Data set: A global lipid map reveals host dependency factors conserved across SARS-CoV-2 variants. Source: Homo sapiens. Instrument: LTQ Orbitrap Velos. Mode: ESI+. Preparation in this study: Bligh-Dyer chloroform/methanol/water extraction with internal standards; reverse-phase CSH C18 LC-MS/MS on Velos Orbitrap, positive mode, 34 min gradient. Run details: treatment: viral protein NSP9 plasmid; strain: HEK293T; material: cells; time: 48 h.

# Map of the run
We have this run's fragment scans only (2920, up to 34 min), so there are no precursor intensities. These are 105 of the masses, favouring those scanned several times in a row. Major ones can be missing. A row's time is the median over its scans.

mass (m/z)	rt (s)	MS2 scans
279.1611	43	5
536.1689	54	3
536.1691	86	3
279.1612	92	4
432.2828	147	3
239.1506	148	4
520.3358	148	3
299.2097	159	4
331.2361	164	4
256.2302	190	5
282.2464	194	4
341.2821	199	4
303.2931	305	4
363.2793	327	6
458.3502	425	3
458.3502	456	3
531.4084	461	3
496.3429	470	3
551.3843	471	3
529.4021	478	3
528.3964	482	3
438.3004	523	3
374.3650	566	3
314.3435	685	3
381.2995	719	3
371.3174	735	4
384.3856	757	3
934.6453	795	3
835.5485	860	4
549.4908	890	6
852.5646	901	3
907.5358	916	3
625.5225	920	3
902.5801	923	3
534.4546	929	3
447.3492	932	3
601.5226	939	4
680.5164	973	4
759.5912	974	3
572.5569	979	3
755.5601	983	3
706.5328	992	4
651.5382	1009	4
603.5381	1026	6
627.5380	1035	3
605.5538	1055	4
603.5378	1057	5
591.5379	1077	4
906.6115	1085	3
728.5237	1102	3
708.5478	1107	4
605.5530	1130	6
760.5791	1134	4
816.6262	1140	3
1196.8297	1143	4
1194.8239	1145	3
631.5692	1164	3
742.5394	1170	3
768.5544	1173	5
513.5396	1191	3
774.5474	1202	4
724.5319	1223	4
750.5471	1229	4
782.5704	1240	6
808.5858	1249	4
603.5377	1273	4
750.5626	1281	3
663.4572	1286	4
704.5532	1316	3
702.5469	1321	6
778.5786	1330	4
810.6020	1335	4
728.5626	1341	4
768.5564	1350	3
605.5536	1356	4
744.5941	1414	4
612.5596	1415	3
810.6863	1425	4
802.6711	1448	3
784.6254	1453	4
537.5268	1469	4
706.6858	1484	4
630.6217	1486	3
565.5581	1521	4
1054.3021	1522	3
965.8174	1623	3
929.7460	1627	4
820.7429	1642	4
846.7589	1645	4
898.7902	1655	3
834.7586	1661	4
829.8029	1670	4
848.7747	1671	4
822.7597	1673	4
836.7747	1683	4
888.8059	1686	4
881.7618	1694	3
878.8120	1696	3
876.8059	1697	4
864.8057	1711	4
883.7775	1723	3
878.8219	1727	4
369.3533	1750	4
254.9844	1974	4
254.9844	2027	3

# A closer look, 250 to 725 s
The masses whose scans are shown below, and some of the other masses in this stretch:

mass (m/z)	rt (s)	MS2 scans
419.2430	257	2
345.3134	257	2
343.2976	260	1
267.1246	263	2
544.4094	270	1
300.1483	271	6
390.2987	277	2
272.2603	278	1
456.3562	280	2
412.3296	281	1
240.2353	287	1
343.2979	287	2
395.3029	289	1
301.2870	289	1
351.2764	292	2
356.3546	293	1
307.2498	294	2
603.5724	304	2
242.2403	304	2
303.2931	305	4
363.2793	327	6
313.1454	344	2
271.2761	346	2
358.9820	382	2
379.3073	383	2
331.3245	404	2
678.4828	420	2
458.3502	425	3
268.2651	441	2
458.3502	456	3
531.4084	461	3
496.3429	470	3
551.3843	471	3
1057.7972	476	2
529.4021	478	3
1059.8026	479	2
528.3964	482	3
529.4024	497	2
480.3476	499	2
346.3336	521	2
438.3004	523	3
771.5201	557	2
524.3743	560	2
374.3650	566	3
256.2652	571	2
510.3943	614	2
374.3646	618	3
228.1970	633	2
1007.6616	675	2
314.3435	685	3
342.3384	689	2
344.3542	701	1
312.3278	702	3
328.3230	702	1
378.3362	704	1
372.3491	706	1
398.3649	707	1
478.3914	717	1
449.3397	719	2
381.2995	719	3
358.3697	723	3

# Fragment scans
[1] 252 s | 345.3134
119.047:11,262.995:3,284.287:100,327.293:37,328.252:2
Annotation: Best ion formula, uncertain: C19H41N2O3+. A better scan would help confirm this. Some main peaks are unassigned, so the spectrum may be mixed.

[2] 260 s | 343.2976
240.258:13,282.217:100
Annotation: Best ion formula, uncertain: C19H39N2O3+.

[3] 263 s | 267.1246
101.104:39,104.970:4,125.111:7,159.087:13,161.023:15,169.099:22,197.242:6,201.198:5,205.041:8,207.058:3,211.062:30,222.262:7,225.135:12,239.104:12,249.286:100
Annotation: Ion formula C14H19O5+; adduct and structure open. A better scan would help confirm this. Some main peaks are unassigned, so the spectrum may be mixed.

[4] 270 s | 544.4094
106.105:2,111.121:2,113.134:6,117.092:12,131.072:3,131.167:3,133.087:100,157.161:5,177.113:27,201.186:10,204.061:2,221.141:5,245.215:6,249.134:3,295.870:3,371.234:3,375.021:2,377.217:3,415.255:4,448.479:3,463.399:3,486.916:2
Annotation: [M+NH4]+ of C26H54O10; best candidate, uncertain: CCCCCCCCOCCOCCOCCOCCOCCOCCOCCOCCOCCO. Confidence 0.54.
Annotated peaks:
  201.186 = C12H25O2+
  177.113 = C8H17O4+
  133.087 = C6H13O3+
  117.092 = C6H13O2+
  113.134 = C8H17+
Candidates for C26H54O10 [M+NH4]+, with the chance of each:
  CCCCCCCCOCCOCCOCCOCCOCCOCCOCCOCCOCCO 0.54
  CCCCC(CC)COCCOCCOCCOCCOCCOCCOCCOCCOCCO 0.06
  not listed 0.40

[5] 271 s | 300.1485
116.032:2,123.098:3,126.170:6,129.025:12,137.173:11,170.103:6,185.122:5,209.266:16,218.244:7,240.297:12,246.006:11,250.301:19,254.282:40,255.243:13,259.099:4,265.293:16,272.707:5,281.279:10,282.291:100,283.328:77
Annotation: Best ion formula, uncertain: C14H23ClN3O2+. A better scan would help confirm this. Some main peaks are unassigned, so the spectrum may be mixed.

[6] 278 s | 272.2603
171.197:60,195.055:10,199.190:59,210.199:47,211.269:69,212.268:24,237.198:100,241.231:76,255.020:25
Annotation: Best ion formula, uncertain: C16H34NO2+. Some main peaks are unassigned, so the spectrum may be mixed.

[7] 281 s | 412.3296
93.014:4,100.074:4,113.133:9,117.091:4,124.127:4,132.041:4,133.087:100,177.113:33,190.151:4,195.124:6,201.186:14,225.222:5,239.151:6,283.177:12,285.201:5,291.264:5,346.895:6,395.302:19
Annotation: [M+NH4]+ of C20H42O7; best candidate, uncertain: CCCCCCCCOCCOCCOCCOCCOCCOCCO. Confidence 0.53.
Annotated peaks:
  395.302 = C20H43O7+ loss of NH3
  283.177 = C12H27O7+ loss of C8H19N
  225.222 = C15H29O+
  201.186 = C12H25O2+
  195.124 = C8H19O5+
  177.113 = C8H17O4+
  133.087 = C6H13O3+
  117.091 = C6H13O2+
  113.133 = C8H17+
Candidates for C20H42O7 [M+NH4]+, with the chance of each:
  CCCCCCCCOCCOCCOCCOCCOCCOCCO 0.53
  not listed 0.47

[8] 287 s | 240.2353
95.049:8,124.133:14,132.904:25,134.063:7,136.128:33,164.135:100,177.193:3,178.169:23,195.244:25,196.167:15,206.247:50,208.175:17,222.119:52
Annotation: Precursor loses H2S to 206.247. No confident formula. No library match.

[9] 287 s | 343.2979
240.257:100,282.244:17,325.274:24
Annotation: Best ion formula, uncertain: C19H39N2O3+. Confidence 0.54.
Annotated peaks:
  282.244 = C17H32NO2+ loss of C2H7NO

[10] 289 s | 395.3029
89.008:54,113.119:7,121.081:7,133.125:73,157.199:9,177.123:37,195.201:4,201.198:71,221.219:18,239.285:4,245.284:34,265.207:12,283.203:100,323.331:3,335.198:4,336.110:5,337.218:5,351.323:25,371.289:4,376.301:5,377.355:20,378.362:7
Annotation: Best ion formula, uncertain: C20H43O7+. A better scan would help confirm this. Some main peaks are unassigned, so the spectrum may be mixed.

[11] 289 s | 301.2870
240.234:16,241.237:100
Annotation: Best ion formula, uncertain: C17H37N2O2+. A better scan would help confirm this. Some main peaks are unassigned, so the spectrum may be mixed.

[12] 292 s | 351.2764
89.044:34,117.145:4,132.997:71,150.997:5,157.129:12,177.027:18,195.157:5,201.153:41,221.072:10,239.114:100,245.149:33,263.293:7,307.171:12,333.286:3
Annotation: Ion formula C18H39O6+; adduct and structure open. A better scan would help confirm this. Some main peaks are unassigned, so the spectrum may be mixed.

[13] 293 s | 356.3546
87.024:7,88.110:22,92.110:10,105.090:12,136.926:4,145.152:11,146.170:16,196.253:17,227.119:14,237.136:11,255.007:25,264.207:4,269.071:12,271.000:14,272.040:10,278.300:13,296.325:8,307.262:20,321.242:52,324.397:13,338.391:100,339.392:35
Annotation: Best ion formula, uncertain: C22H46NO2+. Some main peaks are unassigned, so the spectrum may be mixed.

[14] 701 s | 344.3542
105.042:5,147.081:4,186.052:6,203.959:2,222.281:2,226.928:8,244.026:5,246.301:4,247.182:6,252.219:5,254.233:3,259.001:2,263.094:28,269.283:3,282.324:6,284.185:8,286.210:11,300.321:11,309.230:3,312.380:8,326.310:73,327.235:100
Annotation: Best ion formula, uncertain: C21H46NO2+. Some main peaks are unassigned, so the spectrum may be mixed.

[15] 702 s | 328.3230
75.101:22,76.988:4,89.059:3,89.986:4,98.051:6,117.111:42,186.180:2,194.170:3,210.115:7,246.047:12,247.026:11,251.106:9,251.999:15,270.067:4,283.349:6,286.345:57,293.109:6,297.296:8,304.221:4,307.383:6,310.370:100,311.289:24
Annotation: Best ion formula, uncertain: C20H42NO2+. Some main peaks are unassigned, so the spectrum may be mixed.

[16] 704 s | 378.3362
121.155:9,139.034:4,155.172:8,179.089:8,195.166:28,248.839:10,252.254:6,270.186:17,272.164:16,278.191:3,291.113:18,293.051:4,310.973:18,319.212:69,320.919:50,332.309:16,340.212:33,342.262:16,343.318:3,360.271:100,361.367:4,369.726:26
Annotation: Ion formula C22H45NNaO2+; adduct and structure open. Another ion of the same compound would help confirm this. Some main peaks are unassigned, so the spectrum may be mixed.

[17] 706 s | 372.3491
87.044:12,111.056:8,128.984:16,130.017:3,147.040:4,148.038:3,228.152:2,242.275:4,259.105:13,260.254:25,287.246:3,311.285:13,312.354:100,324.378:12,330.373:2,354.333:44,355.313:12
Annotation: Best ion formula, uncertain: C22H46NO3+. Some main peaks are unassigned, so the spectrum may be mixed.

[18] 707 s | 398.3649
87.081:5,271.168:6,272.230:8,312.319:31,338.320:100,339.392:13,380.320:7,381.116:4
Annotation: Ion formula C24H48NO3+; adduct and structure open. A better scan would help confirm this. Confidence 0.97.
Annotated peaks:
  87.081 = C5H11O+

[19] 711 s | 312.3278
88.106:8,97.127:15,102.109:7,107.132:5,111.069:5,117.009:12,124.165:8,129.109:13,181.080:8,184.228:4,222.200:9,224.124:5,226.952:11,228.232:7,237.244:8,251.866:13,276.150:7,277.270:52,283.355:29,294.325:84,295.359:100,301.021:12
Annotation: Best ion formula, uncertain: C20H42NO+. A better scan would help confirm this. Some main peaks are unassigned, so the spectrum may be mixed.

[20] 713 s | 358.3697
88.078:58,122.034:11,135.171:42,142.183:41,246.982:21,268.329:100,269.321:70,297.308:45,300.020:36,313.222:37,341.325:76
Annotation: Ion formula C22H48NO2+; adduct and structure open. Some main peaks are unassigned, so the spectrum may be mixed.

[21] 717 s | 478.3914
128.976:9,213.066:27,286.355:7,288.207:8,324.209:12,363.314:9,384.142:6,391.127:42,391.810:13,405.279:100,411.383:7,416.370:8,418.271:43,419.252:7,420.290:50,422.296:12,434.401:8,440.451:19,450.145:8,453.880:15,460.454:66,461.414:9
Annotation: Best ion formula, uncertain: C29H52NO4+. A better scan would help confirm this. Some main peaks are unassigned, so the spectrum may be mixed.

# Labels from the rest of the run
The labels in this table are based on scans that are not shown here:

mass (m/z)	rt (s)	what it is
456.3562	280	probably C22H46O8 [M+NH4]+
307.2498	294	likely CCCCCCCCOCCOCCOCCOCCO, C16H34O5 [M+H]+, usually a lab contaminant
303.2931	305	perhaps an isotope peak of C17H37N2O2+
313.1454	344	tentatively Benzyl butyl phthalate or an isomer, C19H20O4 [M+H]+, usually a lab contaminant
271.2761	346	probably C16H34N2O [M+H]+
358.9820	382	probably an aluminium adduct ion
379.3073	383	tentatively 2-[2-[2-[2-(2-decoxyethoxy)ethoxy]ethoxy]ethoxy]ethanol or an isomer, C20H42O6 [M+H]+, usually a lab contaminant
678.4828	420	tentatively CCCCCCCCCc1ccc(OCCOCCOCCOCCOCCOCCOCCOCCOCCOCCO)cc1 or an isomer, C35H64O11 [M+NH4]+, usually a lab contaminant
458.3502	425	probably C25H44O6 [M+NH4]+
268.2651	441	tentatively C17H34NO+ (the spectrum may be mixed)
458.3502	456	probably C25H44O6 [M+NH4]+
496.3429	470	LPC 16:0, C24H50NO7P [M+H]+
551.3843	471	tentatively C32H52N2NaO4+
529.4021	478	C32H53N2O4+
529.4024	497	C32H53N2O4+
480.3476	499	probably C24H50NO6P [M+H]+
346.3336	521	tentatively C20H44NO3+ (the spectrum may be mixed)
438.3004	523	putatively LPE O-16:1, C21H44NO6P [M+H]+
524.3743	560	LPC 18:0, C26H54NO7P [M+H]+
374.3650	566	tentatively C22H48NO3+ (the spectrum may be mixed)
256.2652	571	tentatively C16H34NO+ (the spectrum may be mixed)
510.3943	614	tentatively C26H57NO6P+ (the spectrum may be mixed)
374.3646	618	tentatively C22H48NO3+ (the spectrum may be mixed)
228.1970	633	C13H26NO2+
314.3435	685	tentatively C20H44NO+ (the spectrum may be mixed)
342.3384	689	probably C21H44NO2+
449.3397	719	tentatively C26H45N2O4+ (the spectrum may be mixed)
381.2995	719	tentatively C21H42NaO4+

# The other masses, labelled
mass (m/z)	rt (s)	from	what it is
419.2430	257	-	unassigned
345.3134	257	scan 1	tentatively C19H41N2O3+ (the spectrum may be mixed)
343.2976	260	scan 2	tentatively C19H39N2O3+
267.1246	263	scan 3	probably C14H19O5+ (the spectrum may be mixed)
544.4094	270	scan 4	tentatively CCCCCCCCOCCOCCOCCOCCOCCOCCOCCOCCOCCO, C26H54O10 [M+NH4]+, usually a lab contaminant
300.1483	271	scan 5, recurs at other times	tentatively C14H23ClN3O2+ (the spectrum may be mixed) (perhaps background, or a peak's tail)
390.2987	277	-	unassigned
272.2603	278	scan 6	tentatively C16H34NO2+ (the spectrum may be mixed)
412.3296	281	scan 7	tentatively CCCCCCCCOCCOCCOCCOCCOCCOCCO, C20H42O7 [M+NH4]+, usually a lab contaminant
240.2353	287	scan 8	unassigned
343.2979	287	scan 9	tentatively C19H39N2O3+
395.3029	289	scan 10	tentatively C20H43O7+ (the spectrum may be mixed)
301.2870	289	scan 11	tentatively C17H37N2O2+ (the spectrum may be mixed)
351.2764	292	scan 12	probably C18H39O6+ (the spectrum may be mixed)
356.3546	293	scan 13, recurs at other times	tentatively C22H46NO2+ (the spectrum may be mixed) (perhaps background, or a peak's tail)
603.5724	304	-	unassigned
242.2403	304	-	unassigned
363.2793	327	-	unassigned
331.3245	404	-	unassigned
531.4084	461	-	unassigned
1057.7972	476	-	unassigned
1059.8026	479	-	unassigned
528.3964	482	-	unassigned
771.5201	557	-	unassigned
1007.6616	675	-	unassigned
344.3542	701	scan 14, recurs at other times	tentatively C21H46NO2+ (the spectrum may be mixed) (perhaps background, or a peak's tail)
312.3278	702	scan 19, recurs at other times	tentatively C20H42NO+ (the spectrum may be mixed) (perhaps background, or a peak's tail)
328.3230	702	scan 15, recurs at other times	tentatively C20H42NO2+ (the spectrum may be mixed) (perhaps background, or a peak's tail)
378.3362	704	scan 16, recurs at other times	probably C22H45NNaO2+ (the spectrum may be mixed) (perhaps background, or a peak's tail)
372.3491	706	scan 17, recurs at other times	tentatively C22H46NO3+ (the spectrum may be mixed) (perhaps background, or a peak's tail)
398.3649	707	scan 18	probably C24H48NO3+
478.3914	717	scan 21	tentatively C29H52NO4+ (the spectrum may be mixed)
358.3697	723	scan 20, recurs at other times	probably C22H48NO2+ (the spectrum may be mixed) (perhaps background, or a peak's tail)